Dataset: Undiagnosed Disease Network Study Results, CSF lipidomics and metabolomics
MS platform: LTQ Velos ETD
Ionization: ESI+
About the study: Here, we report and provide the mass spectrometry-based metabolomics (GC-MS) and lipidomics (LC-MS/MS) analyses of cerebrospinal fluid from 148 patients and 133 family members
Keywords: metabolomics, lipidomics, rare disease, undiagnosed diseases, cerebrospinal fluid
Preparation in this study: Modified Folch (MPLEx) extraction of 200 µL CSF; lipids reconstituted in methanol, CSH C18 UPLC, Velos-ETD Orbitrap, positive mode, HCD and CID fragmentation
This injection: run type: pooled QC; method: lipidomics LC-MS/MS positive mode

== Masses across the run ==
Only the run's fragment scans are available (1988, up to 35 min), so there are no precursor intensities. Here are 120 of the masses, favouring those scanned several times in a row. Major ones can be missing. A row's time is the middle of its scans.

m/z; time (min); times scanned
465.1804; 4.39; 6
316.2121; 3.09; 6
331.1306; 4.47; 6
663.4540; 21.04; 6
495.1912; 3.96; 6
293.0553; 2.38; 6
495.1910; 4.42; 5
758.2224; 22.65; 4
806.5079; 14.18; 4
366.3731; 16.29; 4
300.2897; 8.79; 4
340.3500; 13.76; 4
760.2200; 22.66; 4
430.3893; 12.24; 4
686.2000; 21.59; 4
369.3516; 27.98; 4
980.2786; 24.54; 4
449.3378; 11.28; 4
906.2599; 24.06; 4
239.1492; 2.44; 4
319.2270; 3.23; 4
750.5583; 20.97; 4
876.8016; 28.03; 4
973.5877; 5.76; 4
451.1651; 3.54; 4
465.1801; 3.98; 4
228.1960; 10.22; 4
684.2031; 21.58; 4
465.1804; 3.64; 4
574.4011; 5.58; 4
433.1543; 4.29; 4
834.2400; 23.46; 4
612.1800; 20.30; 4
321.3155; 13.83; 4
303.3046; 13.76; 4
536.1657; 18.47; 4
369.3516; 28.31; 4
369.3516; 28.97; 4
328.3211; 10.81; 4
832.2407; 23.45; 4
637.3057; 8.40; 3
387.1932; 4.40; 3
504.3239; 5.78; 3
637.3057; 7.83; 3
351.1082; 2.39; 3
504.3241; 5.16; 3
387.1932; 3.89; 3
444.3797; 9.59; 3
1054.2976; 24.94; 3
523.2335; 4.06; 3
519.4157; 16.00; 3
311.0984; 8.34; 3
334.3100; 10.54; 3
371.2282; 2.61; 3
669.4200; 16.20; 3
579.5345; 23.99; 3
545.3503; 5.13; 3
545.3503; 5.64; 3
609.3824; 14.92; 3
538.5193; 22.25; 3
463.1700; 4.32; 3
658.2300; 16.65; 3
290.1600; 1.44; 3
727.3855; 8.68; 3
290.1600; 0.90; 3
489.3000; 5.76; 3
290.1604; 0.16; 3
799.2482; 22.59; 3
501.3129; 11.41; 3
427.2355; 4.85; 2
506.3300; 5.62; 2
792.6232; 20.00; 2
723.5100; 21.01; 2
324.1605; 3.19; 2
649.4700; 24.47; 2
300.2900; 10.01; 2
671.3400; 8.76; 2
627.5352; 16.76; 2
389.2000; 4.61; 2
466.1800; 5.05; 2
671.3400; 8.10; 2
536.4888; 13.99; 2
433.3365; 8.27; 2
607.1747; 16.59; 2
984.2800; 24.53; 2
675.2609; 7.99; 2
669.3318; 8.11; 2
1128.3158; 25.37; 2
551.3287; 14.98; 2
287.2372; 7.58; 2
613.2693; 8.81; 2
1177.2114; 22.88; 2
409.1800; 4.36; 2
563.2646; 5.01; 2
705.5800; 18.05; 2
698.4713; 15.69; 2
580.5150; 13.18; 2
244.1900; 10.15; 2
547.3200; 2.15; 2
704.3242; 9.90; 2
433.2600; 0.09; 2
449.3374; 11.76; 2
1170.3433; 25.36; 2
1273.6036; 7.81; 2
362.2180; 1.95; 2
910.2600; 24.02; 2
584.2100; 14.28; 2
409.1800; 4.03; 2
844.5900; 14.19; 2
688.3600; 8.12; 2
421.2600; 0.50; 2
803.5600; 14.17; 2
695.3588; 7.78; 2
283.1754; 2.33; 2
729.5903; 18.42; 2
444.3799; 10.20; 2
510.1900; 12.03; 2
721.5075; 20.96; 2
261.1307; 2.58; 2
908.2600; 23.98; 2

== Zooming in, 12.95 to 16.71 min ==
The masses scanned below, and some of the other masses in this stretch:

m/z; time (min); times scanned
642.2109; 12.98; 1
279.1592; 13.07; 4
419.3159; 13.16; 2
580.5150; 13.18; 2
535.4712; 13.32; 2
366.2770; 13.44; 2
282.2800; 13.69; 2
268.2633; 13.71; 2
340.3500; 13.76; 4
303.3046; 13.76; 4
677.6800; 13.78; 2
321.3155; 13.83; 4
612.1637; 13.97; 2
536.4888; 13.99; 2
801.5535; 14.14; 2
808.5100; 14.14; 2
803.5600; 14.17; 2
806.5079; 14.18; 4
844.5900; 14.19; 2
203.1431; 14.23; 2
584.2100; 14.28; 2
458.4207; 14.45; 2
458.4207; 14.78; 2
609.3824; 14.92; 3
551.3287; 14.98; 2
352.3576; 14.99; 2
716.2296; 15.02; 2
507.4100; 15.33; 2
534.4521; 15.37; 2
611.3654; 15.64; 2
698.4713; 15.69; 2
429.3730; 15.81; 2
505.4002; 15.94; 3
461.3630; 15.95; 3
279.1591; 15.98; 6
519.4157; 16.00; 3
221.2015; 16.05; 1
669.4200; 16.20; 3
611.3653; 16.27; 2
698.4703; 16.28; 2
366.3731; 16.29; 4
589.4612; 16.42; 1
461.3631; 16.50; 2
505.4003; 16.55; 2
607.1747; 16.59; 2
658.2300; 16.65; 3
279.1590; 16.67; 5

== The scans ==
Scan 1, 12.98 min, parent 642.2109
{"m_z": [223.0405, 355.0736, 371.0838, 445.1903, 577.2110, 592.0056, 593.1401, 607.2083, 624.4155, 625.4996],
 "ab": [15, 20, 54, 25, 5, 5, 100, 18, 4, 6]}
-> Reads as siloxane background ion. A better scan would help confirm this. (p = 0.93)

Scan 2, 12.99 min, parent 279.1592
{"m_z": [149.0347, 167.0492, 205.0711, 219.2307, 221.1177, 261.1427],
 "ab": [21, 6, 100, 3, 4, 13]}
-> The ion is C16H23O4+. A better scan would help confirm this. Some main peaks are unassigned, so the spectrum may be mixed.

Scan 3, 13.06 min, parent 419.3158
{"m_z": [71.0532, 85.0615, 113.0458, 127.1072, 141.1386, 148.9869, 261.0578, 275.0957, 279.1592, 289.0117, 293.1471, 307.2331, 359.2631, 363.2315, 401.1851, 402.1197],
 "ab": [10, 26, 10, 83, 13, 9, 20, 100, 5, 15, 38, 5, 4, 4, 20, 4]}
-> The ion is C26H43O4+. A better scan would help confirm this. Some main peaks are unassigned, so the spectrum may be mixed.

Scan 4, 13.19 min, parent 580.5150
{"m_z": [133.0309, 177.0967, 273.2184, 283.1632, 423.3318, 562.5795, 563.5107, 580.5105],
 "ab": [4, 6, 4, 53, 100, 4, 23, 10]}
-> Best ion formula, uncertain: C32H70NO7+. A better scan would help confirm this. (p = 0.72).
Possible structures for C32H66O7 [M+NH4]+ (probability):
- CCCCCCCCCCOCCOCCOCCOCCOCCOCCOCCCCCCCCCC: 0.18
- CCCCCCCCCCCCCCCCCCCCOCCOCCOCCOCCOCCOCCO (in silico): 0.04
- not listed: 0.78
Peak formulas, by exact mass:
- 580.5105 C32H70NO7+ (precursor)
- 423.3318 C22H47O7+

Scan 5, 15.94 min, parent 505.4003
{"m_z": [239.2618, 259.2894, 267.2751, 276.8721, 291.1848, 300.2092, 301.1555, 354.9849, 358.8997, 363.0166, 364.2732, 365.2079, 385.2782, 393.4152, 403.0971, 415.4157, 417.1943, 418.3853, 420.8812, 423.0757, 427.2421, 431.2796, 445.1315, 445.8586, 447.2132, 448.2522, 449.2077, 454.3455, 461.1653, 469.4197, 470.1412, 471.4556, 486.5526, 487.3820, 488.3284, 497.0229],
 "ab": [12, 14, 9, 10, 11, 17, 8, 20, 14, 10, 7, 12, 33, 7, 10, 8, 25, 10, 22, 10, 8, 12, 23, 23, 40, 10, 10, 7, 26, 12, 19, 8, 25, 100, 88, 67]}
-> Best ion formula, uncertain: C30H53N2O4+. A better scan would help confirm this. Some main peaks are unassigned, so the spectrum may be mixed.

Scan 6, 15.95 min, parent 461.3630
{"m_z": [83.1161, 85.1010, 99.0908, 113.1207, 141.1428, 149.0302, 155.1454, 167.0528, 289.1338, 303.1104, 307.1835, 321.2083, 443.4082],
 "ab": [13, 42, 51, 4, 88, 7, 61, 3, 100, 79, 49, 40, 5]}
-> The ion is C29H49O4+. A better scan would help confirm this. Some main peaks are unassigned, so the spectrum may be mixed.

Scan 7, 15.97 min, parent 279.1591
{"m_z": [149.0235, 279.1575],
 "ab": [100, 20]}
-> [M+H]+ of C16H22O4; a weak lead is Dibutyl phthalate, CCCCOC(=O)c1ccccc1C(=O)OCCCC or something close to it. (p = 0.52).
Possible structures for C16H22O4 [M+H]+ (probability):
- Dibutyl phthalate, CCCCOC(=O)c1ccccc1C(=O)OCCCC: 0.36
- Octyl hydrogen phthalate, CCCCCCCCOC(=O)c1ccccc1C(=O)O: 0.05
- Diisobutyl phthalate, CC(C)COC(=O)c1ccccc1C(=O)OCC(C)C: 0.03
- not listed: 0.56
Peak formulas, by exact mass:
- 279.1575 C16H23O4+ (precursor)
- 149.0235 C8H5O3+

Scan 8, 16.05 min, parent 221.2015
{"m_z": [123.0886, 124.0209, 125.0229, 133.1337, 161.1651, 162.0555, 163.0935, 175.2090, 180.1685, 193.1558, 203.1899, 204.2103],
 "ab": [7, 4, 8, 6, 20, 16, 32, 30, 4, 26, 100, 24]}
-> Unassigned.

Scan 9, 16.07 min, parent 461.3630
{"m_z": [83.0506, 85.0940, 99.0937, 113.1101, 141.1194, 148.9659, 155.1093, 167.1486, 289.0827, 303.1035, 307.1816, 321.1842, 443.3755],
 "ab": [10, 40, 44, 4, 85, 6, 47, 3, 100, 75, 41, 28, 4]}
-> The ion is C29H49O4+. A better scan would help confirm this. Some main peaks are unassigned, so the spectrum may be mixed.

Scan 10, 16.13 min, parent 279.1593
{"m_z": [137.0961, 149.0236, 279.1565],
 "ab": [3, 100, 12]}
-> [M+H]+ of C16H22O4; a weak lead is Dibutyl phthalate, CCCCOC(=O)c1ccccc1C(=O)OCCCC or something close to it. (p = 0.52).
Peak formulas, by exact mass:
- 279.1565 C16H23O4+ (precursor)
- 149.0236 C8H5O3+

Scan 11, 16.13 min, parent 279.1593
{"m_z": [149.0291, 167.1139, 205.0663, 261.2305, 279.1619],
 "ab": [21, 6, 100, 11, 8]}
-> The ion is C16H23O4+. A better scan would help confirm this. Some main peaks are unassigned, so the spectrum may be mixed.

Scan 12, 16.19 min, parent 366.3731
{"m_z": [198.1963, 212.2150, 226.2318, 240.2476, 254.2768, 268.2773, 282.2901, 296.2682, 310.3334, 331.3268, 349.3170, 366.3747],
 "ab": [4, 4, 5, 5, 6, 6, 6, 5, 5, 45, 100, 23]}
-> Best ion formula, uncertain: C24H48NO+. A better scan would help confirm this. Some main peaks are unassigned, so the spectrum may be mixed.

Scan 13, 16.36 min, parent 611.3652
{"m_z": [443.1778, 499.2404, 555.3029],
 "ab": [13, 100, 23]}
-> Best ion formula, uncertain: C40H52O3P+. (p = 0.66).
Possible structures for C40H51O3P [M+H]+ (probability):
- CC(C)(C)c1ccc(OP(Oc2ccc(-c3ccccc3)cc2)Oc2ccc(C(C)(C)C)cc2C(C)(C)C)c(C(C)(C)C)c1 (in silico): 0.10
- not listed: 0.90
Peak formulas, by exact mass:
- 555.3029 C36H44O3P+ (C4H8 lost)
- 499.2404 C32H36O3P+
- 443.1778 C28H28O3P+

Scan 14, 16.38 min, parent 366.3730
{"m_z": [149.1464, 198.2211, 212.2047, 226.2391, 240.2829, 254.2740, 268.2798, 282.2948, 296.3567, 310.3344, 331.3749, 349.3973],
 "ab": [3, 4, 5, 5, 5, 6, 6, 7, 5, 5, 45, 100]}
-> The ion is C24H48NO+. A better scan would help confirm this. Some main peaks are unassigned, so the spectrum may be mixed.

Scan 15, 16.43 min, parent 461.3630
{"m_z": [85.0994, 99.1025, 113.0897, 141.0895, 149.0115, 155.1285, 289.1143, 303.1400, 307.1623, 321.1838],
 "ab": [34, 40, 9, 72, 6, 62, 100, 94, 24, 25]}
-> Best ion formula, uncertain: C29H49O4+. A better scan would help confirm this. Some main peaks are unassigned, so the spectrum may be mixed.

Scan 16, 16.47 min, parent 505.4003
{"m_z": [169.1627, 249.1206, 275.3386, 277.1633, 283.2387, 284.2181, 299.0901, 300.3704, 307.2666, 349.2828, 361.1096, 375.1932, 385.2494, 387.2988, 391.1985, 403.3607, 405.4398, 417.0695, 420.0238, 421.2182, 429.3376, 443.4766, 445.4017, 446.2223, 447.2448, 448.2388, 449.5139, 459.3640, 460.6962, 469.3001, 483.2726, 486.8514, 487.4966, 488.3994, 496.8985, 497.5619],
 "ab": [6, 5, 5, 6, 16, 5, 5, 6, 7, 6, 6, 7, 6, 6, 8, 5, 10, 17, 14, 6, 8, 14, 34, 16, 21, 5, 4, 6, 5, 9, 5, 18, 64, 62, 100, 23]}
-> Best ion formula, uncertain: C30H53N2O4+. A better scan would help confirm this.

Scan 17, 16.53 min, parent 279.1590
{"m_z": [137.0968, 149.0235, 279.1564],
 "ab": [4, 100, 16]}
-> [M+H]+ of C16H22O4; a weak lead is Dibutyl phthalate, CCCCOC(=O)c1ccccc1C(=O)OCCCC or something close to it. (p = 0.51).
Peak formulas, by exact mass:
- 279.1564 C16H23O4+ (precursor)
- 149.0235 C8H5O3+

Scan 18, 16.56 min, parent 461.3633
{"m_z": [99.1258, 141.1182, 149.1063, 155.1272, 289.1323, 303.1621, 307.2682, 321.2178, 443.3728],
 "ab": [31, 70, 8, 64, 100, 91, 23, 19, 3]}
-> Best ion formula, uncertain: C29H49O4+. A better scan would help confirm this. Some main peaks are unassigned, so the spectrum may be mixed.

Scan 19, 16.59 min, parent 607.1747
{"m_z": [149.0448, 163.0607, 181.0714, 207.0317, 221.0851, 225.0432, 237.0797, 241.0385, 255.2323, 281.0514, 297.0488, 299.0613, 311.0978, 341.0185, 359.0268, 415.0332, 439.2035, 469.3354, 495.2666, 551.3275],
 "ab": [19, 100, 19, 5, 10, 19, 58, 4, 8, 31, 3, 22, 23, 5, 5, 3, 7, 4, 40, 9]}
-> Small ions: 163.0607 C6H11O5+, 149.0448 C5H9O5+. Often a marker: 163.0607 (hexose oxonium); isomers are possible.

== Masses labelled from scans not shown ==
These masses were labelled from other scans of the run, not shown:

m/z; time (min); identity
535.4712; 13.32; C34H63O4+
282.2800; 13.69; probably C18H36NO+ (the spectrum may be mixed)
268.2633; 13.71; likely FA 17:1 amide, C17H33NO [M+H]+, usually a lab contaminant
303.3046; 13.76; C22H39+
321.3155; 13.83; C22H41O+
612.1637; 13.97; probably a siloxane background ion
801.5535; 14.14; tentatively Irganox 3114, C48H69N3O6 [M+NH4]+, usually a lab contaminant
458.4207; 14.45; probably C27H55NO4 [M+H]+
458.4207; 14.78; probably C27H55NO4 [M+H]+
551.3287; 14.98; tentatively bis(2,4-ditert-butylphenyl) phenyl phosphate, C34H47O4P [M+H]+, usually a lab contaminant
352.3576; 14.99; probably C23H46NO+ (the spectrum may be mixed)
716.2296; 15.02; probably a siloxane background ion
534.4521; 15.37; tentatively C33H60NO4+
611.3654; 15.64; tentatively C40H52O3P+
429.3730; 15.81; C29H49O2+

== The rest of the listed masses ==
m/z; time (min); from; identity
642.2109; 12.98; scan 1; probably a siloxane background ion
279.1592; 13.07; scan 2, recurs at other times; probably C16H23O4+ (the spectrum may be mixed) (perhaps background, or a peak's tail)
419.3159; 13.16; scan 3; probably C26H43O4+ (the spectrum may be mixed)
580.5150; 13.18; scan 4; tentatively C32H70NO7+
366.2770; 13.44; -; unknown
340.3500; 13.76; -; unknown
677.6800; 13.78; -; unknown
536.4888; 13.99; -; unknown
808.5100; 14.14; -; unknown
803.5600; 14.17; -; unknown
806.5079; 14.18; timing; probably [M+Na]+ of the molecule that gives 801.5535 (tentatively Irganox 3114), usually a lab contaminant
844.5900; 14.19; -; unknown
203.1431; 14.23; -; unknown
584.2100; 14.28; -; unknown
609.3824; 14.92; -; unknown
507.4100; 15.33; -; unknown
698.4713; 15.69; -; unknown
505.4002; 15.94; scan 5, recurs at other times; tentatively C30H53N2O4+ (the spectrum may be mixed) (perhaps background, or a peak's tail)
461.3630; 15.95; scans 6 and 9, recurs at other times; probably C29H49O4+ (the spectrum may be mixed) (perhaps background, or a peak's tail)
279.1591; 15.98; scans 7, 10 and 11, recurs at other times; tentatively Dibutyl phthalate or an isomer, C16H22O4 [M+H]+, usually a lab contaminant (perhaps background, or a peak's tail)
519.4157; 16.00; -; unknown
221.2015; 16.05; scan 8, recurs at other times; unknown (perhaps background, or a peak's tail)
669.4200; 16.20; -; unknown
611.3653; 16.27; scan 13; tentatively C40H52O3P+
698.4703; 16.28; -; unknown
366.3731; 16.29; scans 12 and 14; tentatively C24H48NO+ (the spectrum may be mixed)
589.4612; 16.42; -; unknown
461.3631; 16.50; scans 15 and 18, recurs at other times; tentatively C29H49O4+ (the spectrum may be mixed) (perhaps background, or a peak's tail)
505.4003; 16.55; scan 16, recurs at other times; tentatively C30H53N2O4+ (perhaps background, or a peak's tail)
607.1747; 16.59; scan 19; unknown
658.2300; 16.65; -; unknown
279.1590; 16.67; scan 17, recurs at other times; tentatively Dibutyl phthalate or an isomer, C16H22O4 [M+H]+, usually a lab contaminant (perhaps background, or a peak's tail)

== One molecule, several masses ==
- At 14.14 min, 2 masses probably come from one molecule, tentatively Irganox 3114 (C48H69N3O6), usually a lab contaminant: 801.5535 [M+NH4]+ and 806.5079 [M+Na]+.